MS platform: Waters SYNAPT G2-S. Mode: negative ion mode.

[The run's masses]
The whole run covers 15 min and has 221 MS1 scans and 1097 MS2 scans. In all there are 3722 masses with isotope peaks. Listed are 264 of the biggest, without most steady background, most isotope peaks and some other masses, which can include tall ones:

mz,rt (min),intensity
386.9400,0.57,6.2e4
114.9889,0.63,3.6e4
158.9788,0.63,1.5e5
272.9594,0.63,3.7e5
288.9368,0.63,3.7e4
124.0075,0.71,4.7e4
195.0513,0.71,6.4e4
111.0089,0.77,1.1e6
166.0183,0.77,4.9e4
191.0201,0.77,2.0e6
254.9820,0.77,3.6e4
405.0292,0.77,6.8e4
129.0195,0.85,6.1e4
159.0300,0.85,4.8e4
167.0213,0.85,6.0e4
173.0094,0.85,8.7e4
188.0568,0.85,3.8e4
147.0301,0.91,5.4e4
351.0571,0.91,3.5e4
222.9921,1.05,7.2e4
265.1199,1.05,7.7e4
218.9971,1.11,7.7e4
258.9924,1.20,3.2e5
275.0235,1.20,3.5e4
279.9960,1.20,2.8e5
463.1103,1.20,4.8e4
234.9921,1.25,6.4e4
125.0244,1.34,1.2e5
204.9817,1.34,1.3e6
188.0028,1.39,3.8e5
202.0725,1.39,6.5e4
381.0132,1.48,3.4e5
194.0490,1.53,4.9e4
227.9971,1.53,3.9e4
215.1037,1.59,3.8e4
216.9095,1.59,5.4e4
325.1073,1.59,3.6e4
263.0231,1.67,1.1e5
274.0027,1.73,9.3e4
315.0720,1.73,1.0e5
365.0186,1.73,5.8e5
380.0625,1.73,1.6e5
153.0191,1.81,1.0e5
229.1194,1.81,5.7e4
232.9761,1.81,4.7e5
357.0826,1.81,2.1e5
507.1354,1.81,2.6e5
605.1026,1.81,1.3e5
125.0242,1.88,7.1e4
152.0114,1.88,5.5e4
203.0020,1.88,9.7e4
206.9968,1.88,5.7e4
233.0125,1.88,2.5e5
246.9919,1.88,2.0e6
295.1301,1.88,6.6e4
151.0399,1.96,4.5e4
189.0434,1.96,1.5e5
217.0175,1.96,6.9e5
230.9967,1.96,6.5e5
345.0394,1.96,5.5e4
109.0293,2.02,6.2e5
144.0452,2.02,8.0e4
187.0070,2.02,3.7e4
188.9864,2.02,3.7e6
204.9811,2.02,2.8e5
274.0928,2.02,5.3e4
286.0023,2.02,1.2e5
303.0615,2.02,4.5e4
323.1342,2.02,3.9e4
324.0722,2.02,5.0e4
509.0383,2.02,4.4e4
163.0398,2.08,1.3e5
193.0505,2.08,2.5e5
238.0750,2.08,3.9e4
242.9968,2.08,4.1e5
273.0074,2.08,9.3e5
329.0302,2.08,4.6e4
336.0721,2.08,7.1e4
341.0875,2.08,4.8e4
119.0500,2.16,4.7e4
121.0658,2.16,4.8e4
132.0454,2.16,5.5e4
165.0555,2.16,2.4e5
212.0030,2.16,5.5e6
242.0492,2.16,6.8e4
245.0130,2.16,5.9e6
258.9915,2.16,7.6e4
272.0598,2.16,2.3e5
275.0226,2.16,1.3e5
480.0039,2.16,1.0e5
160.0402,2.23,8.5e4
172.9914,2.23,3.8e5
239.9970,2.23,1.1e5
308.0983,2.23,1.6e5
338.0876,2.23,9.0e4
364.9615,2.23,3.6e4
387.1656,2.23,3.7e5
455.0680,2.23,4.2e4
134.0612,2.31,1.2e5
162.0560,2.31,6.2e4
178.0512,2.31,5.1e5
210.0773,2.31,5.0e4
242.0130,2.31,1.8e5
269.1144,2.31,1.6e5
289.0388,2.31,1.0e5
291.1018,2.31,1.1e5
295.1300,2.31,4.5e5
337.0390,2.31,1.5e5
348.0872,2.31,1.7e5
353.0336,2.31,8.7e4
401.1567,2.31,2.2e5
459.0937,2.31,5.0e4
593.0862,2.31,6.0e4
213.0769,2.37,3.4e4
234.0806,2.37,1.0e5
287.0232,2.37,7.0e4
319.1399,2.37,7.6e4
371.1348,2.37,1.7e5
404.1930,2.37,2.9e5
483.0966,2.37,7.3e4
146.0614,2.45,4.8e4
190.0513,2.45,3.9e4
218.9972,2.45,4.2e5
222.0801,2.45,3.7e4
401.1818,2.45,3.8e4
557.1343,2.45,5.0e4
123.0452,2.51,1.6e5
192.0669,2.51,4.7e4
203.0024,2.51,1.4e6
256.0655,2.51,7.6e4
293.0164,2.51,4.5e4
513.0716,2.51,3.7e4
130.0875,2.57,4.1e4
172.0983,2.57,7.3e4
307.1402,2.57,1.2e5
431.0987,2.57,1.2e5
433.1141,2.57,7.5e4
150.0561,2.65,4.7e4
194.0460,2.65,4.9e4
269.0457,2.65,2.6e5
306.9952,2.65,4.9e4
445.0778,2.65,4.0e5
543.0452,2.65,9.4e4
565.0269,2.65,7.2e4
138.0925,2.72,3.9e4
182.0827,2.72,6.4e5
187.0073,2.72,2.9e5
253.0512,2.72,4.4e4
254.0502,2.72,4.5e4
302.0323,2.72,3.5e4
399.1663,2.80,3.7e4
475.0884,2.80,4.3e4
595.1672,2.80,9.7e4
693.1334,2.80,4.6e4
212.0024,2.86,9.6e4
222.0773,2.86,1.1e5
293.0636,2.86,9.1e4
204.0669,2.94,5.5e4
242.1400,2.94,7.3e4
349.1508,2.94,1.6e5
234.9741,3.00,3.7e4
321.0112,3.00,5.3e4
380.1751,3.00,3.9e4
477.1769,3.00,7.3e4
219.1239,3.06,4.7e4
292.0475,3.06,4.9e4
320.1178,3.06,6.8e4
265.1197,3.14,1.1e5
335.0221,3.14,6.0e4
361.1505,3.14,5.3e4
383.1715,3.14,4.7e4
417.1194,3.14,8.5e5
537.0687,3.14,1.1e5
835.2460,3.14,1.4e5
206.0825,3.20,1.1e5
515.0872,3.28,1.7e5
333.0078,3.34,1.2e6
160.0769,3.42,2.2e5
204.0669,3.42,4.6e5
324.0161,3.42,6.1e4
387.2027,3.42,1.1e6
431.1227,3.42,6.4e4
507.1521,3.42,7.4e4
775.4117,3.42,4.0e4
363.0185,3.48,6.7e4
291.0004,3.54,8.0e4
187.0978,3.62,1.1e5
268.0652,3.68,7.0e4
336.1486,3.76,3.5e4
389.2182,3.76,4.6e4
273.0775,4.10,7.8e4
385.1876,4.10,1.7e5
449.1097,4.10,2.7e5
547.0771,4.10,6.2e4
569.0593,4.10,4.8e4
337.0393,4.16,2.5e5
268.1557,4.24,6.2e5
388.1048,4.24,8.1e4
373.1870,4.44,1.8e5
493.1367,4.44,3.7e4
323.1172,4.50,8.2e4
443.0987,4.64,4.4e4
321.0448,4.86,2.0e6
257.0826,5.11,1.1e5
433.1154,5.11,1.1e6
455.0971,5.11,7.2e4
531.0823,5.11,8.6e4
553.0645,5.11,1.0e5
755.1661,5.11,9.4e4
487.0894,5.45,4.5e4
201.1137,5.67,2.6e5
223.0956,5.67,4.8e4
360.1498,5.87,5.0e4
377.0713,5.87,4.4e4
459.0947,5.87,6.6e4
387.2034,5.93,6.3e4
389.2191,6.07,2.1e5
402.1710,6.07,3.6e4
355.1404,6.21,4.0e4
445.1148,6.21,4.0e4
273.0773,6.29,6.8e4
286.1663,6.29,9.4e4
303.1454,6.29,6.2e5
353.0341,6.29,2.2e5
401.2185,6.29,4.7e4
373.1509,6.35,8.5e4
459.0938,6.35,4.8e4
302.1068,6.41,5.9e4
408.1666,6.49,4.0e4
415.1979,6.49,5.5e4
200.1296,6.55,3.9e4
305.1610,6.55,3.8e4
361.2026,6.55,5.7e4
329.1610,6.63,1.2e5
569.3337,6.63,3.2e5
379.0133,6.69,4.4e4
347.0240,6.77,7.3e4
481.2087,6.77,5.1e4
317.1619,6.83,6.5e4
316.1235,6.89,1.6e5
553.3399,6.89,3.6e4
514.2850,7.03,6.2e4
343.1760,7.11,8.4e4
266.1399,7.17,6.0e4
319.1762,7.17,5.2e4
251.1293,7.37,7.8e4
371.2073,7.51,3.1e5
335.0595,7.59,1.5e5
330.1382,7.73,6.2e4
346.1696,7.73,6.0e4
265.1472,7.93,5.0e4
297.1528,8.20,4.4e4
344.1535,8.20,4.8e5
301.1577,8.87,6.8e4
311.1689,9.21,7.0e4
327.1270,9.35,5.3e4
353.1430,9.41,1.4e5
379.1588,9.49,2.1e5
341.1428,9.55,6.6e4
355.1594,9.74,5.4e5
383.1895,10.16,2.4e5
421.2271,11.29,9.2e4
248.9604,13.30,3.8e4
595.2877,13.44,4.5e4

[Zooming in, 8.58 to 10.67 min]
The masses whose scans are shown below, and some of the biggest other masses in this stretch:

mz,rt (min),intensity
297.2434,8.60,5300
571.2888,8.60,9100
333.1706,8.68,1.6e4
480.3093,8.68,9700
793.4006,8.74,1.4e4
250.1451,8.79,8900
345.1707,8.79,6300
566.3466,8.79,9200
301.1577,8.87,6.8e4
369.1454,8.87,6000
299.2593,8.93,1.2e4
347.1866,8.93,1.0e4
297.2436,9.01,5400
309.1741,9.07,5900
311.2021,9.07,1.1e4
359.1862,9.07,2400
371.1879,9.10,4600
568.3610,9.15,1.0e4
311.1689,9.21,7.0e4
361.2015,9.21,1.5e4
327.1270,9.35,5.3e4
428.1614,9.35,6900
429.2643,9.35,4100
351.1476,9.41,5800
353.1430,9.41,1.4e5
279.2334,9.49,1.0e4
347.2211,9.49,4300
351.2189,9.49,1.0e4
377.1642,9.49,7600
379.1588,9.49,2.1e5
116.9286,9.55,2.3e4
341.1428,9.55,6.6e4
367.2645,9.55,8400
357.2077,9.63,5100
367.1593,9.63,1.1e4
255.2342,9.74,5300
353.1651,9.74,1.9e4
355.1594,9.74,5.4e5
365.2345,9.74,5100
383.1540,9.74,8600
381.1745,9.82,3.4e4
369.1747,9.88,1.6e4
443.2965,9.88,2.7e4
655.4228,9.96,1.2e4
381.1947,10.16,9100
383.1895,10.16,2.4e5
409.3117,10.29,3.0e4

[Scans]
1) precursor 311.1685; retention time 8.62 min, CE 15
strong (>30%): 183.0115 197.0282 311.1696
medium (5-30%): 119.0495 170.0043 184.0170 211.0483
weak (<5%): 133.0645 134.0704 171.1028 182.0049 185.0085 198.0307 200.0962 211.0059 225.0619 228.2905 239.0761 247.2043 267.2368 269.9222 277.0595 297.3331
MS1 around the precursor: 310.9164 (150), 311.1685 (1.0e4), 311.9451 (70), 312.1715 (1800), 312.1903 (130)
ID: C17H27O3S-; most likely C17H28O3S as [M-H]-. No structure assigned. (p = 0.94). Likely class: Benzene and substituted derivatives.
Fragment ions:
  119.0495 C8H7O-
  133.0645 C9H9O-
  183.0115 C8H7O3S-
  197.0282 C9H9O3S-
  311.1696 C17H27O3S- precursor
Possible structures for C17H28O3S [M-H]- (probability):
  4-undecan-3-ylbenzenesulfonic acid, CCCCCCCCC(CC)c1ccc(S(=O)(=O)O)cc1, p=13%
  4-undecan-6-ylbenzenesulfonic acid, CCCCCC(CCCCC)c1ccc(S(=O)(=O)O)cc1, p=11%
  C11-LAS, CCCCCCC(CCCC)c1ccc(S(=O)(=O)O)cc1, p=7%
  4-undecan-2-ylbenzenesulfonic acid, CCCCCCCCCC(C)c1ccc(S(=O)(=O)O)cc1, p=7%
  other, p=62%

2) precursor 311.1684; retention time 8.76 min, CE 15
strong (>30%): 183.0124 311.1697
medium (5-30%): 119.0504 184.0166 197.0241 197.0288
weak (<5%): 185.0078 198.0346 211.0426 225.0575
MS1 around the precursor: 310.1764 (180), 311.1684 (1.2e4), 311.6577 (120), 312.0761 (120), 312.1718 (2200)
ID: C17H27O3S-; most likely C17H28O3S as [M-H]-. No structure assigned. (p = 0.97). Likely class: Benzene and substituted derivatives.
Fragment ions:
  119.0504 C8H7O-
  183.0124 C8H7O3S-
  197.0288 C9H9O3S-
  311.1697 C17H27O3S- precursor
Possible structures for C17H28O3S [M-H]- (probability):
  4-undecan-3-ylbenzenesulfonic acid, CCCCCCCCC(CC)c1ccc(S(=O)(=O)O)cc1, p=13%
  4-undecan-6-ylbenzenesulfonic acid, CCCCCC(CCCCC)c1ccc(S(=O)(=O)O)cc1, p=11%
  C11-LAS, CCCCCCC(CCCC)c1ccc(S(=O)(=O)O)cc1, p=7%
  4-undecan-2-ylbenzenesulfonic acid, CCCCCCCCCC(C)c1ccc(S(=O)(=O)O)cc1, p=7%
  other, p=62%

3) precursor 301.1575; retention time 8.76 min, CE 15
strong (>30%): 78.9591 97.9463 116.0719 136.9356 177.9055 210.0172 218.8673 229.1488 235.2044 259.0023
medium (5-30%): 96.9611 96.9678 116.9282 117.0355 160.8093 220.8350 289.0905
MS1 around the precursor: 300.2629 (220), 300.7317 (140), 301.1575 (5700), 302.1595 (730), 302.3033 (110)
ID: Best ion formula, uncertain: C15H26O4P-. This scan alone may not settle the call. Much of the strong signal is not assigned to this ion.

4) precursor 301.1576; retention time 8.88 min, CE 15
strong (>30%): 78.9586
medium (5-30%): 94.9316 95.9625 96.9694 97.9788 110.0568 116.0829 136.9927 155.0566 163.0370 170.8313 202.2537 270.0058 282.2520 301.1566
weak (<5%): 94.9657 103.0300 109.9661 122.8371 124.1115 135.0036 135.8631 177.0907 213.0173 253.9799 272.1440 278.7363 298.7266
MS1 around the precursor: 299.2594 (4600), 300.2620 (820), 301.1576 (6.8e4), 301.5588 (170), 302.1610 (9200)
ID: Best ion formula, uncertain: C15H26O4P-. (p = 0.59).
Fragment ions:
  78.9586 O3P-
  96.9694 H2O4P-
  301.1566 C15H26O4P- precursor
Possible structures for C15H27O4P [M-H]- (probability):
  farnesyl monophosphate, CC(C)=CCCC(C)=CCCC(C)=CCOP(=O)(O)O, p=15%
  CC1=CCC2C(C)(C)CCCC2(C)C1COP(=O)(O)O, p=4%
  C=CC(C)(CCC=C(C)CCC=C(C)C)OP(=O)(O)O, p=3%
  other, p=78%

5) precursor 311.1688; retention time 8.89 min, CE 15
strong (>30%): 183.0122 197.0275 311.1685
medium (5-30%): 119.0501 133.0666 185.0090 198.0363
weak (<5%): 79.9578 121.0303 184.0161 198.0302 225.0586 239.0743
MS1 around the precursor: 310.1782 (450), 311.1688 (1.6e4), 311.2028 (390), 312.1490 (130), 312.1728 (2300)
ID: C17H27O3S-; most likely C17H28O3S as [M-H]-. No structure assigned. (p = 0.95).
Fragment ions:
  119.0501 C8H7O-
  133.0666 C9H9O-
  183.0122 C8H7O3S-
  197.0275 C9H9O3S-
  239.0743 C12H15O3S- (C5H12 lost)
  311.1685 C17H27O3S- precursor
Possible structures for C17H28O3S [M-H]- (probability):
  4-undecan-3-ylbenzenesulfonic acid, CCCCCCCCC(CC)c1ccc(S(=O)(=O)O)cc1, p=13%
  4-undecan-6-ylbenzenesulfonic acid, CCCCCC(CCCCC)c1ccc(S(=O)(=O)O)cc1, p=11%
  C11-LAS, CCCCCCC(CCCC)c1ccc(S(=O)(=O)O)cc1, p=7%
  4-undecan-2-ylbenzenesulfonic acid, CCCCCCCCCC(C)c1ccc(S(=O)(=O)O)cc1, p=7%
  other, p=62%

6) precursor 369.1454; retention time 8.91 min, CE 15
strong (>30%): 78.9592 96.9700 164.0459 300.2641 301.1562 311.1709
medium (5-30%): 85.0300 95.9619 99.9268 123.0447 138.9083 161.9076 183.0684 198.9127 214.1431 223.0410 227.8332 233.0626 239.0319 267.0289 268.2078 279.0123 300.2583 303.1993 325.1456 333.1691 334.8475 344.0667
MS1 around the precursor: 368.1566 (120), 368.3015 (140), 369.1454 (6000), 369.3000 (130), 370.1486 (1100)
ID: Losses from the precursor: HCl to 333.1691. Formula: undetermined. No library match.

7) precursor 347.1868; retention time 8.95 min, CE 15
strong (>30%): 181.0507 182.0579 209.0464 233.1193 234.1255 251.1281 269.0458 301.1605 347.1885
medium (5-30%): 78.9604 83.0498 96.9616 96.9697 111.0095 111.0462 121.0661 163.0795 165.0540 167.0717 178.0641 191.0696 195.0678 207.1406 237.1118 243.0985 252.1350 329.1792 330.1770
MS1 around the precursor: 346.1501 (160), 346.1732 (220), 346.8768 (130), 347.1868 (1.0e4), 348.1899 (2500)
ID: [M-H]- of C20H28O5; best candidate, uncertain: Isocohumulone, CC(C)=CCC(=O)C1(O)C(O)=C(C(=O)C(C)C)C(=O)C1CC=C(C)C. (p = 0.64).
Fragment ions:
  83.0498 C5H7O-
  111.0095 C5H3O3-
  111.0462 C6H7O2-
  121.0661 C8H9O-
  167.0717 C9H11O3-
  181.0507 C9H9O4-
  195.0678 C10H11O4-
  207.1406 C13H19O2-
  209.0464 C10H9O5-
  233.1193 C14H17O3-
  237.1118 C13H17O4-
  251.1281 C14H19O4- (C6H8O lost)
  347.1885 C20H27O5- precursor
Possible structures for C20H28O5 [M-H]- (probability):
  Isocohumulone, CC(C)=CCC(=O)C1(O)C(O)=C(C(=O)C(C)C)C(=O)C1CC=C(C)C, p=64%
  other, p=36%

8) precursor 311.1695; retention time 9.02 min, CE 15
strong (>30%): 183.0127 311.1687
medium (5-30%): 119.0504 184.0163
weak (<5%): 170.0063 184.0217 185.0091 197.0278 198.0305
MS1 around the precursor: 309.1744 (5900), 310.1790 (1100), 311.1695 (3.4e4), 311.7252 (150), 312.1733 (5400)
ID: C17H27O3S-; most likely C17H28O3S as [M-H]-. No structure assigned. (p = 0.99). Likely class: Benzene and substituted derivatives.
Fragment ions:
  119.0504 C8H7O-
  183.0127 C8H7O3S-
  311.1687 C17H27O3S- precursor
Possible structures for C17H28O3S [M-H]- (probability):
  4-undecan-3-ylbenzenesulfonic acid, CCCCCCCCC(CC)c1ccc(S(=O)(=O)O)cc1, p=13%
  4-undecan-6-ylbenzenesulfonic acid, CCCCCC(CCCCC)c1ccc(S(=O)(=O)O)cc1, p=11%
  C11-LAS, CCCCCCC(CCCC)c1ccc(S(=O)(=O)O)cc1, p=7%
  4-undecan-2-ylbenzenesulfonic acid, CCCCCCCCCC(C)c1ccc(S(=O)(=O)O)cc1, p=7%
  other, p=62%

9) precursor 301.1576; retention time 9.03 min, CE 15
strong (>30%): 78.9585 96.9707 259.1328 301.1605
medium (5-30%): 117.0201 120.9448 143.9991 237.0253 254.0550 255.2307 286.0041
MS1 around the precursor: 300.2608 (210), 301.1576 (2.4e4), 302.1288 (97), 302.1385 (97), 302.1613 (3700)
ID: Best ion formula, uncertain: C15H26O4P-. (p = 0.53).
Fragment ions:
  78.9585 O3P-
  96.9707 H2O4P-
  301.1605 C15H26O4P- precursor
Possible structures for C15H27O4P [M-H]- (probability):
  farnesyl monophosphate, CC(C)=CCCC(C)=CCCC(C)=CCOP(=O)(O)O, p=43%
  other, p=57%

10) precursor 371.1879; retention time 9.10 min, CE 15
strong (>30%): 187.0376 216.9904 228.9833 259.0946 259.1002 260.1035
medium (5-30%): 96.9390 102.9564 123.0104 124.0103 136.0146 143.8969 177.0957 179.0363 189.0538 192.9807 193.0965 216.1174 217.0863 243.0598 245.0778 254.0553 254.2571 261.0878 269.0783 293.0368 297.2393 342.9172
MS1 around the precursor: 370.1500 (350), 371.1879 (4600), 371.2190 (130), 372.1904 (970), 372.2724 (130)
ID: Best ion formula, uncertain: C19H31O5S-. Another ion of the same compound would help confirm this. Much of the strong signal is not assigned to this ion.

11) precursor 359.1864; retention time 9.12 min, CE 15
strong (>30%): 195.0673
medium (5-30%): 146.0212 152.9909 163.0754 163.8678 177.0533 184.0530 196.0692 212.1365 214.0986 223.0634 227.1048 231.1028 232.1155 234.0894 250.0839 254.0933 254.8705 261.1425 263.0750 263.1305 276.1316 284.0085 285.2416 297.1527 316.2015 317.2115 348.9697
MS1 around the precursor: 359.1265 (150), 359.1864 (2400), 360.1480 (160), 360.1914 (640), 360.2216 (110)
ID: Best ion formula, uncertain: C21H27O5-. (p = 0.57).
Fragment ions:
  163.0754 C10H11O2-
  195.0673 C10H11O4-
  223.0634 C11H11O5-
  231.1028 C14H15O3-
  263.1305 C15H19O4- (C6H8O lost)

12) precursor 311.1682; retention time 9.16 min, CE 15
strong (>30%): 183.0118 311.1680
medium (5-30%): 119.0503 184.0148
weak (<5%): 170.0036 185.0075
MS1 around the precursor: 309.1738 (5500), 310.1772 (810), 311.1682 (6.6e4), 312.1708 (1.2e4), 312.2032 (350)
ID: C17H27O3S-; most likely C17H28O3S as [M-H]-. No structure assigned. (p = 0.98). Likely class: Benzene and substituted derivatives.
Fragment ions:
  119.0503 C8H7O-
  183.0118 C8H7O3S-
  311.1680 C17H27O3S- precursor
Possible structures for C17H28O3S [M-H]- (probability):
  4-undecan-3-ylbenzenesulfonic acid, CCCCCCCCC(CC)c1ccc(S(=O)(=O)O)cc1, p=13%
  4-undecan-6-ylbenzenesulfonic acid, CCCCCC(CCCCC)c1ccc(S(=O)(=O)O)cc1, p=11%
  C11-LAS, CCCCCCC(CCCC)c1ccc(S(=O)(=O)O)cc1, p=7%
  4-undecan-2-ylbenzenesulfonic acid, CCCCCCCCCC(C)c1ccc(S(=O)(=O)O)cc1, p=7%
  other, p=62%

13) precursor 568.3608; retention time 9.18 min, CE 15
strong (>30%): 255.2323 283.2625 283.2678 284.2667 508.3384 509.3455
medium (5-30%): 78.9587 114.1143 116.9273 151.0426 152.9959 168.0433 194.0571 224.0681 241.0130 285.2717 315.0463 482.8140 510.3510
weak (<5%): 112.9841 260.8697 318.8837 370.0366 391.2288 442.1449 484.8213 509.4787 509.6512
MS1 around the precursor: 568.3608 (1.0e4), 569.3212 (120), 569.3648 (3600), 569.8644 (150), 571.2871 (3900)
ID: LPC 18:0, C26H54NO7P, [M+HCOO]-; lysophosphatidylcholine by its class-specific fragments.
Fragment ions:
  78.9587 O3P-
  152.9959 C3H6O5P-
  168.0433 C4H11NO4P-
  194.0571 C6H13NO4P-
  224.0681 C7H15NO5P-
  255.2323 C16H31O2-
  283.2625 C18H35O2-
  391.2288 C19H36O6P-
  508.3384 C25H51NO7P- (C2H4O2 lost)

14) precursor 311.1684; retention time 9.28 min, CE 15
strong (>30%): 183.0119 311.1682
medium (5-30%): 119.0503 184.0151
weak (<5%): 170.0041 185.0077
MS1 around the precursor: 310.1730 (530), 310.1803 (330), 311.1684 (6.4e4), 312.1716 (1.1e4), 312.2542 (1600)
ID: The ion is C17H27O3S-. (p = 1.00). Likely class: Benzene and substituted derivatives.
Fragment ions:
  119.0503 C8H7O-
  183.0119 C8H7O3S-
  311.1682 C17H27O3S- precursor

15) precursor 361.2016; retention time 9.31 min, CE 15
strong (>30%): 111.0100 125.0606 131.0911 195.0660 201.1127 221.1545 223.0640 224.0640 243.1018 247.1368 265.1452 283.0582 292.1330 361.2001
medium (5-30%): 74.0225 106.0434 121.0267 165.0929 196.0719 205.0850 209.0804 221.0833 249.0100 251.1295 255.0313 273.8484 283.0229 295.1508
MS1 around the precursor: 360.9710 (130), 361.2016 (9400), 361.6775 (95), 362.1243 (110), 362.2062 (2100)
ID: C21H29O5-; most likely C21H30O5 as [M-H]-. No structure assigned. (p = 0.94).
Fragment ions:
  111.0100 C5H3O3-
  125.0606 C7H9O2-
  165.0929 C10H13O2-
  195.0660 C10H11O4-
  201.1127 C10H17O4-
  209.0804 C11H13O4-
  221.0833 C12H13O4-
  221.1545 C14H21O2-
  243.1018 C15H15O3-
  251.1295 C14H19O4-
  265.1452 C15H21O4- (C6H8O lost)
  361.2001 C21H29O5- precursor

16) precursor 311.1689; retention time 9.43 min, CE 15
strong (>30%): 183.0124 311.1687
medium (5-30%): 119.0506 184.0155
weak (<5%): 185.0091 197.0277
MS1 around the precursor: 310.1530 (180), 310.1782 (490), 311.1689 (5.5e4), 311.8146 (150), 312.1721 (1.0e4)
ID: The ion is C17H27O3S-. (p = 1.00). Likely class: Benzene and substituted derivatives.
Fragment ions:
  119.0506 C8H7O-
  183.0124 C8H7O3S-
  311.1687 C17H27O3S- precursor

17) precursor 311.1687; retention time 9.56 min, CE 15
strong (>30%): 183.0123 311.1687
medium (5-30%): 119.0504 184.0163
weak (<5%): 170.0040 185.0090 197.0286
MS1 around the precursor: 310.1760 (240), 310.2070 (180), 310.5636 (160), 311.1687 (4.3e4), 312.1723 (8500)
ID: C17H27O3S-; most likely C17H28O3S as [M-H]-. No structure assigned. (p = 0.99). Likely class: Benzene and substituted derivatives.
Fragment ions:
  119.0504 C8H7O-
  183.0123 C8H7O3S-
  311.1687 C17H27O3S- precursor
Possible structures for C17H28O3S [M-H]- (probability):
  4-undecan-3-ylbenzenesulfonic acid, CCCCCCCCC(CC)c1ccc(S(=O)(=O)O)cc1, p=13%
  4-undecan-6-ylbenzenesulfonic acid, CCCCCC(CCCCC)c1ccc(S(=O)(=O)O)cc1, p=11%
  C11-LAS, CCCCCCC(CCCC)c1ccc(S(=O)(=O)O)cc1, p=7%
  4-undecan-2-ylbenzenesulfonic acid, CCCCCCCCCC(C)c1ccc(S(=O)(=O)O)cc1, p=7%
  other, p=62%

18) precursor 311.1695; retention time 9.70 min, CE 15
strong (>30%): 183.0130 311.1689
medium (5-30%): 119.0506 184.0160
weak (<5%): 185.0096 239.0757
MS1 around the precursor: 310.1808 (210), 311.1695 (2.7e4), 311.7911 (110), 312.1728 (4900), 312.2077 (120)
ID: C17H27O3S-; most likely C17H28O3S as [M-H]-. No structure assigned. (p = 0.99). Likely class: Benzene and substituted derivatives.
Fragment ions:
  119.0506 C8H7O-
  183.0130 C8H7O3S-
  311.1689 C17H27O3S- precursor
Possible structures for C17H28O3S [M-H]- (probability):
  4-undecan-3-ylbenzenesulfonic acid, CCCCCCCCC(CC)c1ccc(S(=O)(=O)O)cc1, p=13%
  4-undecan-6-ylbenzenesulfonic acid, CCCCCC(CCCCC)c1ccc(S(=O)(=O)O)cc1, p=11%
  C11-LAS, CCCCCCC(CCCC)c1ccc(S(=O)(=O)O)cc1, p=7%
  4-undecan-2-ylbenzenesulfonic acid, CCCCCCCCCC(C)c1ccc(S(=O)(=O)O)cc1, p=7%
  other, p=62%

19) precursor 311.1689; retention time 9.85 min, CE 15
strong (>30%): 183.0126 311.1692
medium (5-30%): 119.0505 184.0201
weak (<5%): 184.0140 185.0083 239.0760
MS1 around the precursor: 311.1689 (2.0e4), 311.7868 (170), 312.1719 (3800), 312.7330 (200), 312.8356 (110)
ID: C17H27O3S-; most likely C17H28O3S as [M-H]-. No structure assigned. (p = 0.98).
Fragment ions:
  119.0505 C8H7O-
  183.0126 C8H7O3S-
  311.1692 C17H27O3S- precursor
Possible structures for C17H28O3S [M-H]- (probability):
  4-undecan-3-ylbenzenesulfonic acid, CCCCCCCCC(CC)c1ccc(S(=O)(=O)O)cc1, p=13%
  4-undecan-6-ylbenzenesulfonic acid, CCCCCC(CCCCC)c1ccc(S(=O)(=O)O)cc1, p=11%
  C11-LAS, CCCCCCC(CCCC)c1ccc(S(=O)(=O)O)cc1, p=7%
  4-undecan-2-ylbenzenesulfonic acid, CCCCCCCCCC(C)c1ccc(S(=O)(=O)O)cc1, p=7%
  other, p=62%

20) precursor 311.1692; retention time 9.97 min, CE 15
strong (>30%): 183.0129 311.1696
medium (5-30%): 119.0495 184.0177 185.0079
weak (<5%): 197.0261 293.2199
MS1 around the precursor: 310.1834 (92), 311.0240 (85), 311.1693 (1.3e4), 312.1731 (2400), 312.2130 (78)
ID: C17H27O3S-; most likely C17H28O3S as [M-H]-. No structure assigned. (p = 0.93). Likely class: Benzene and substituted derivatives. This scan alone may not settle the call.
Fragment ions:
  119.0495 C8H7O-
  183.0129 C8H7O3S-
  311.1696 C17H27O3S- precursor
Possible structures for C17H28O3S [M-H]- (probability):
  4-undecan-3-ylbenzenesulfonic acid, CCCCCCCCC(CC)c1ccc(S(=O)(=O)O)cc1, p=5%
  4-undecan-6-ylbenzenesulfonic acid, CCCCCC(CCCCC)c1ccc(S(=O)(=O)O)cc1, p=4%
  C11-LAS, CCCCCCC(CCCC)c1ccc(S(=O)(=O)O)cc1, p=3%
  4-undecan-4-ylbenzenesulfonic acid, CCCCCCCC(CCC)c1ccc(S(=O)(=O)O)cc1 (in silico), p=3%
  other, p=85%

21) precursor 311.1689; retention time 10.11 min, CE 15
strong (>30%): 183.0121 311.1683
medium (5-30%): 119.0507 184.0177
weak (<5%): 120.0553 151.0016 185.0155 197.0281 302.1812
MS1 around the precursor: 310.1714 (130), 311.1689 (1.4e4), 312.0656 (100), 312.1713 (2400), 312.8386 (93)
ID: C17H27O3S-; most likely C17H28O3S as [M-H]-. No structure assigned. (p = 0.93). Likely class: Benzene and substituted derivatives. This scan alone may not settle the call.
Fragment ions:
  119.0507 C8H7O-
  183.0121 C8H7O3S-
  311.1683 C17H27O3S- precursor
Possible structures for C17H28O3S [M-H]- (probability):
  4-undecan-3-ylbenzenesulfonic acid, CCCCCCCCC(CC)c1ccc(S(=O)(=O)O)cc1, p=5%
  4-undecan-6-ylbenzenesulfonic acid, CCCCCC(CCCCC)c1ccc(S(=O)(=O)O)cc1, p=4%
  C11-LAS, CCCCCCC(CCCC)c1ccc(S(=O)(=O)O)cc1, p=3%
  4-undecan-4-ylbenzenesulfonic acid, CCCCCCCC(CCC)c1ccc(S(=O)(=O)O)cc1 (in silico), p=3%
  other, p=85%

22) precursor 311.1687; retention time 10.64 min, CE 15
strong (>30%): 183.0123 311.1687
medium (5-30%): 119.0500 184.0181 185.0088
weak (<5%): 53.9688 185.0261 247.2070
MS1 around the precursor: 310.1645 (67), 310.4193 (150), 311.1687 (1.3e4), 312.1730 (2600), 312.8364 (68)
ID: C17H27O3S-; most likely C17H28O3S as [M-H]-. No structure assigned. This scan alone may not settle the call. (p = 0.93).
Fragment ions:
  119.0500 C8H7O-
  183.0123 C8H7O3S-
  311.1687 C17H27O3S- precursor
Possible structures for C17H28O3S [M-H]- (probability):
  4-undecan-3-ylbenzenesulfonic acid, CCCCCCCCC(CC)c1ccc(S(=O)(=O)O)cc1, p=5%
  4-undecan-6-ylbenzenesulfonic acid, CCCCCC(CCCCC)c1ccc(S(=O)(=O)O)cc1, p=4%
  C11-LAS, CCCCCCC(CCCC)c1ccc(S(=O)(=O)O)cc1, p=3%
  4-undecan-4-ylbenzenesulfonic acid, CCCCCCCC(CCC)c1ccc(S(=O)(=O)O)cc1 (in silico), p=3%
  other, p=85%

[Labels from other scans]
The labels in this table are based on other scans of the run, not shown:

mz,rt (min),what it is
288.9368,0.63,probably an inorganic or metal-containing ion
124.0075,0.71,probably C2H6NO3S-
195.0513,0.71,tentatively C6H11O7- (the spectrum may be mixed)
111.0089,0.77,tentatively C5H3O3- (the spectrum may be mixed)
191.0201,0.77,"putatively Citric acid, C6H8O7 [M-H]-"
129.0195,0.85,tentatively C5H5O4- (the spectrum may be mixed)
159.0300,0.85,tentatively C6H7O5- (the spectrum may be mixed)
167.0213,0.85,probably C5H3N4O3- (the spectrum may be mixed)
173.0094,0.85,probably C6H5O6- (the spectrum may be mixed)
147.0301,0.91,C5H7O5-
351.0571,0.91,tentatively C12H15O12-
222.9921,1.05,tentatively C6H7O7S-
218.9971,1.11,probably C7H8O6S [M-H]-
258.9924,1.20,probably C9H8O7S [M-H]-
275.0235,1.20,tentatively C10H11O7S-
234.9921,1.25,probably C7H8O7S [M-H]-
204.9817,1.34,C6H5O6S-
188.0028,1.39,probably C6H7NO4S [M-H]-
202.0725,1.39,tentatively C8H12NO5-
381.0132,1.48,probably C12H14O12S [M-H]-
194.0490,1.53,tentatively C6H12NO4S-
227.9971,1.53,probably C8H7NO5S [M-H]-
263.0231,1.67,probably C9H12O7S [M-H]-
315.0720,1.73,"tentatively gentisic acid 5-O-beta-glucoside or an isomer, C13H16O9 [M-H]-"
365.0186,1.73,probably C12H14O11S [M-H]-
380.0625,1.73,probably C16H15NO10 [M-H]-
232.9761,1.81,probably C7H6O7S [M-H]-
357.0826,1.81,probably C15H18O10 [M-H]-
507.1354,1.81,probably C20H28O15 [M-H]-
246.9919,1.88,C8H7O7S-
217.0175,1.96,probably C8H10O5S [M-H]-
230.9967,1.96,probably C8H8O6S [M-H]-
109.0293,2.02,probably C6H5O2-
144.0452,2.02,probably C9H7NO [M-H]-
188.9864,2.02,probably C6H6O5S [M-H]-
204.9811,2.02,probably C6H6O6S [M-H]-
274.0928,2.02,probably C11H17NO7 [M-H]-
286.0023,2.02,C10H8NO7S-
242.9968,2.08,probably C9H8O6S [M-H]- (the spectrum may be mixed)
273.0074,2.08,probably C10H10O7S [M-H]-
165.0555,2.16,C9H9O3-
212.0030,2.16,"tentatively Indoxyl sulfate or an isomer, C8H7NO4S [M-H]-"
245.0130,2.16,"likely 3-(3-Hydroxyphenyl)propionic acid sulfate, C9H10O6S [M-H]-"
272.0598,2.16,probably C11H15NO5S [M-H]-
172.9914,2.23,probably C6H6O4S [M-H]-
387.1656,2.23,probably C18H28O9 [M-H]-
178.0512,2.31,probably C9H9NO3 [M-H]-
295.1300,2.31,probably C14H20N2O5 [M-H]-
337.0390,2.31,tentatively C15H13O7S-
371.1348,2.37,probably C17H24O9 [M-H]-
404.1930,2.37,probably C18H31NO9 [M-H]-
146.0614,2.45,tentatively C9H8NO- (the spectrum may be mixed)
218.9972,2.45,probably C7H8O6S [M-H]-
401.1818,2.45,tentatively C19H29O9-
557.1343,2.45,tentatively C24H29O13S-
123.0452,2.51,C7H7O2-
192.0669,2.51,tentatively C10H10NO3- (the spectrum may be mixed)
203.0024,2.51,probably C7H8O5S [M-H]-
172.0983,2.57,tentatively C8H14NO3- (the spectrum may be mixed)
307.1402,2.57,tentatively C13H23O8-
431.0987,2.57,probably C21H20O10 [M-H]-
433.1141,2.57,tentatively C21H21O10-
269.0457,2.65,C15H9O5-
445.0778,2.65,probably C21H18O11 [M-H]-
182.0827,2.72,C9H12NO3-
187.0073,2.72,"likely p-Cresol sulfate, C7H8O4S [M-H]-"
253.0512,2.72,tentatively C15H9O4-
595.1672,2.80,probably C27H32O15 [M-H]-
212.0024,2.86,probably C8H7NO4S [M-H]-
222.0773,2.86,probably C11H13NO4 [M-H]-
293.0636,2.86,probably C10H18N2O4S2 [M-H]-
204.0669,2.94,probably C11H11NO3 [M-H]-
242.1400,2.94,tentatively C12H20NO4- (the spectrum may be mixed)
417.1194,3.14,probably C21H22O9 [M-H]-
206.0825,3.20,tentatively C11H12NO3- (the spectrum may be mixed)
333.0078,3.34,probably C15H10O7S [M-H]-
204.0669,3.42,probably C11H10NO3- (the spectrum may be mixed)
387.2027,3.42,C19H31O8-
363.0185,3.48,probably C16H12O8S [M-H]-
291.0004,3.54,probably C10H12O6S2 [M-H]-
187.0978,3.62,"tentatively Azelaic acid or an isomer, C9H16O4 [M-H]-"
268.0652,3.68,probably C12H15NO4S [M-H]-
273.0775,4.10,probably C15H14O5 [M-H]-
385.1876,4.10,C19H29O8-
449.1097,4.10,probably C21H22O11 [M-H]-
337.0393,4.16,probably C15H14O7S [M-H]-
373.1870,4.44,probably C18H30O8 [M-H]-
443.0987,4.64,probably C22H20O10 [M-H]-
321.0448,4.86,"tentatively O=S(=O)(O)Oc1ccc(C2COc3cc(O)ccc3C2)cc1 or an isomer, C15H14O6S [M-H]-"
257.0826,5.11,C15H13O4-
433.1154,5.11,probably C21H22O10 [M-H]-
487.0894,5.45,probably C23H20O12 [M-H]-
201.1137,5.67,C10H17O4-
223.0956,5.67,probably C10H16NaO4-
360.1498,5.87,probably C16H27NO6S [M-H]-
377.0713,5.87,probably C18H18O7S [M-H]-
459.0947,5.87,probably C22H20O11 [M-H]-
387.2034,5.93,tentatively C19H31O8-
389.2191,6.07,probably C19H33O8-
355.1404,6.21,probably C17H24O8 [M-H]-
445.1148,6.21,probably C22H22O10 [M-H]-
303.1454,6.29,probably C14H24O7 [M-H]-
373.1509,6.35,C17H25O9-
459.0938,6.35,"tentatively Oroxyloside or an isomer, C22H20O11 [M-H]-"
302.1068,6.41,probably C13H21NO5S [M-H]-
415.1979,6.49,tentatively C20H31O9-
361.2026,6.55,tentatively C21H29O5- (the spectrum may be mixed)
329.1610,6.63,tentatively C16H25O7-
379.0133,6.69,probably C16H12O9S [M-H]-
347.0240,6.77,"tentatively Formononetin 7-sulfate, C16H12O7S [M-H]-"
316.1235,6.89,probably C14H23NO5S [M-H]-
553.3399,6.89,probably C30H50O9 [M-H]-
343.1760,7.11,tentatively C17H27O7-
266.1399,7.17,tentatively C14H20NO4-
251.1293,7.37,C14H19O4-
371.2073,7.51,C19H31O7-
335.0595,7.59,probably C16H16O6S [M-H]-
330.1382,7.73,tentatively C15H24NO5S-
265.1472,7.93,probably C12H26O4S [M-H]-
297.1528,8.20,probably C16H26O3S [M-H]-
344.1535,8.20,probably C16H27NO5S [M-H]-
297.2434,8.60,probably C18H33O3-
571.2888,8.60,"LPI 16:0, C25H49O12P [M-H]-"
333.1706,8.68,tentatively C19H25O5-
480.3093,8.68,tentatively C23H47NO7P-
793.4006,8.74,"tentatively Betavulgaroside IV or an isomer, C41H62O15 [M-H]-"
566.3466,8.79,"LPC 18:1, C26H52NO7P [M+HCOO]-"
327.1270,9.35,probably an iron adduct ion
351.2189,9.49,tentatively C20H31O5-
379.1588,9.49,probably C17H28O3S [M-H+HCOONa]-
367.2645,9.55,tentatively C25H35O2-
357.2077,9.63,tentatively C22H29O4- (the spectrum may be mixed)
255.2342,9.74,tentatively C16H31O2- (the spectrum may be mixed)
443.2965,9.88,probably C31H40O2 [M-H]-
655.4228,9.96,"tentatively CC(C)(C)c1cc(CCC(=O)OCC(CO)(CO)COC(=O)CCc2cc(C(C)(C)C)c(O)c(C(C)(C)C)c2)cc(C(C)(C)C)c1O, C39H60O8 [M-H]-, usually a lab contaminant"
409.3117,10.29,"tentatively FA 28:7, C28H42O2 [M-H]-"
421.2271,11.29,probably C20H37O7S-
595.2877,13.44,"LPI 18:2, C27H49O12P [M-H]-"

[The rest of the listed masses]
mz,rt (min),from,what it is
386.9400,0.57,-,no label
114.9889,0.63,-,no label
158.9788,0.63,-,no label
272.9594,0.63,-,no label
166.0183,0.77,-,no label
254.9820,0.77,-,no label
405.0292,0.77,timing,probably [2M+Na-2H]- of the molecule that gives 191.0201 (putatively Citric acid)
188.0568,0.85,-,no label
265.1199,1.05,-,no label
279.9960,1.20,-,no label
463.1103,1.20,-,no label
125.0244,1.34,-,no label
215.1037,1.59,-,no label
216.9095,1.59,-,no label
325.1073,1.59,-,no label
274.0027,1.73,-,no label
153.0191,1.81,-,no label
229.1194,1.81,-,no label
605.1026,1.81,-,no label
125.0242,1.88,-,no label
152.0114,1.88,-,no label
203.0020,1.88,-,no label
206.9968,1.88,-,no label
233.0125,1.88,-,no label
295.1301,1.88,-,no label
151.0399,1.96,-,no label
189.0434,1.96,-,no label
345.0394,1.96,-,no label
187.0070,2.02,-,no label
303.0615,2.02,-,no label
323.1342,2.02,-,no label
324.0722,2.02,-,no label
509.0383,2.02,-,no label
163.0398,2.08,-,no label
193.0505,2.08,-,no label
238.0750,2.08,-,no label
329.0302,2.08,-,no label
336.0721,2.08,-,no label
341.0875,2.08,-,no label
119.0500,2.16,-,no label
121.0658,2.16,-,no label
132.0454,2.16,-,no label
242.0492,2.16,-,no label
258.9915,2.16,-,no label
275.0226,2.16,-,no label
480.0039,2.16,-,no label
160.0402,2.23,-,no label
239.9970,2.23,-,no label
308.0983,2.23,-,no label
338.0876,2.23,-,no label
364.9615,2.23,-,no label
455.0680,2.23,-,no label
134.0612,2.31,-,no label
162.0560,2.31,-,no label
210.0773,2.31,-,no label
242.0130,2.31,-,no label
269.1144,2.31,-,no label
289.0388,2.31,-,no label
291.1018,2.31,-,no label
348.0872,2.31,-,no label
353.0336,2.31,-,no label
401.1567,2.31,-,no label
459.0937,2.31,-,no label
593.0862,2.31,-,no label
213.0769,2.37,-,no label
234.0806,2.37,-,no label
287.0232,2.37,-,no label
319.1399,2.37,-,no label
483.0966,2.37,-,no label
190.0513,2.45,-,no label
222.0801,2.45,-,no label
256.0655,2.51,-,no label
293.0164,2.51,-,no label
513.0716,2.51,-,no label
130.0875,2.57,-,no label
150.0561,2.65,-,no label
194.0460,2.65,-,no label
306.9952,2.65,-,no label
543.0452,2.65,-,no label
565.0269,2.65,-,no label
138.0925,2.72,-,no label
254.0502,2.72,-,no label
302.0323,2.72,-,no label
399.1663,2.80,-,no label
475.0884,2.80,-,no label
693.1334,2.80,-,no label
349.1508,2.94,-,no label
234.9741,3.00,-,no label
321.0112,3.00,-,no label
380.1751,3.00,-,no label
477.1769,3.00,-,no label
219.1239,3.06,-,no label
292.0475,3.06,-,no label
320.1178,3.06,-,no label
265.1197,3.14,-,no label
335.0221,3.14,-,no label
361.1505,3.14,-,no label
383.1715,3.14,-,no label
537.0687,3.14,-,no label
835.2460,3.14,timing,probably [2M-H]- of the molecule that gives 417.1194 (C21H22O9)
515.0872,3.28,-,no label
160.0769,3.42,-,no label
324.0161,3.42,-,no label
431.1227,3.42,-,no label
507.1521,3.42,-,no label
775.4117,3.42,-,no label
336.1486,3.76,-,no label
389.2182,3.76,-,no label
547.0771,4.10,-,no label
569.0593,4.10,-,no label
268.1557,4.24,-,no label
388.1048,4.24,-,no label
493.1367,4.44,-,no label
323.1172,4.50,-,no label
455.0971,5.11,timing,probably [M+Na-2H]- of the molecule that gives 433.1154 (C21H22O10)
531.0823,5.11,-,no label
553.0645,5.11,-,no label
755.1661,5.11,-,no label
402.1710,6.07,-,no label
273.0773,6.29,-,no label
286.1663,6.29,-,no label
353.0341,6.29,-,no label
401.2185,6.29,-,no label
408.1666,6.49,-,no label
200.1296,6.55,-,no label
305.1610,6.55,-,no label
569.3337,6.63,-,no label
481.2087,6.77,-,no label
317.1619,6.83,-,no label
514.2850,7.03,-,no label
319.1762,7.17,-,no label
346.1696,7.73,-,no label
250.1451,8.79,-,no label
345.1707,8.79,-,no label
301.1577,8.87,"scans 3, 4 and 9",tentatively C15H26O4P- (the spectrum may be mixed)
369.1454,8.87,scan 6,no label
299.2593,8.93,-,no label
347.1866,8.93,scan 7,"tentatively Isocohumulone, C20H28O5 [M-H]-"
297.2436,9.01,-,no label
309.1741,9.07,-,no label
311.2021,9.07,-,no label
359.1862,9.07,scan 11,tentatively C21H27O5-
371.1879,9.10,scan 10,tentatively C19H31O5S- (the spectrum may be mixed)
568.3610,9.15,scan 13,"LPC 18:0, C26H54NO7P [M+HCOO]-"
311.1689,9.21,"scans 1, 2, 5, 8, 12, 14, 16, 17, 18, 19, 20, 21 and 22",probably C17H28O3S [M-H]-
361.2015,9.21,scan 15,probably C21H30O5 [M-H]-
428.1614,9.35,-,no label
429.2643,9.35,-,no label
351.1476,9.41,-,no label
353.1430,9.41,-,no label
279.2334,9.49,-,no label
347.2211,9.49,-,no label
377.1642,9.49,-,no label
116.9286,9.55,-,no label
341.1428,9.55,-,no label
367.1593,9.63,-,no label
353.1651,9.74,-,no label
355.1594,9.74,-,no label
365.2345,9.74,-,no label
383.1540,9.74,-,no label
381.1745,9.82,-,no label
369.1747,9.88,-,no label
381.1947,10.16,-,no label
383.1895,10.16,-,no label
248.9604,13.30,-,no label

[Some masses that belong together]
- At 0.77 min, 2 masses probably come from one molecule, putatively Citric acid (C6H8O7): 191.0201 [M-H]- and 405.0292 [2M+Na-2H]-.
- At 3.14 min, 2 masses probably come from one molecule, C21H22O9: 417.1194 [M-H]- and 835.2460 [2M-H]-.
- At 5.11 min, 2 masses probably come from one molecule, C21H22O10: 433.1154 [M-H]- and 455.0971 [M+Na-2H]-.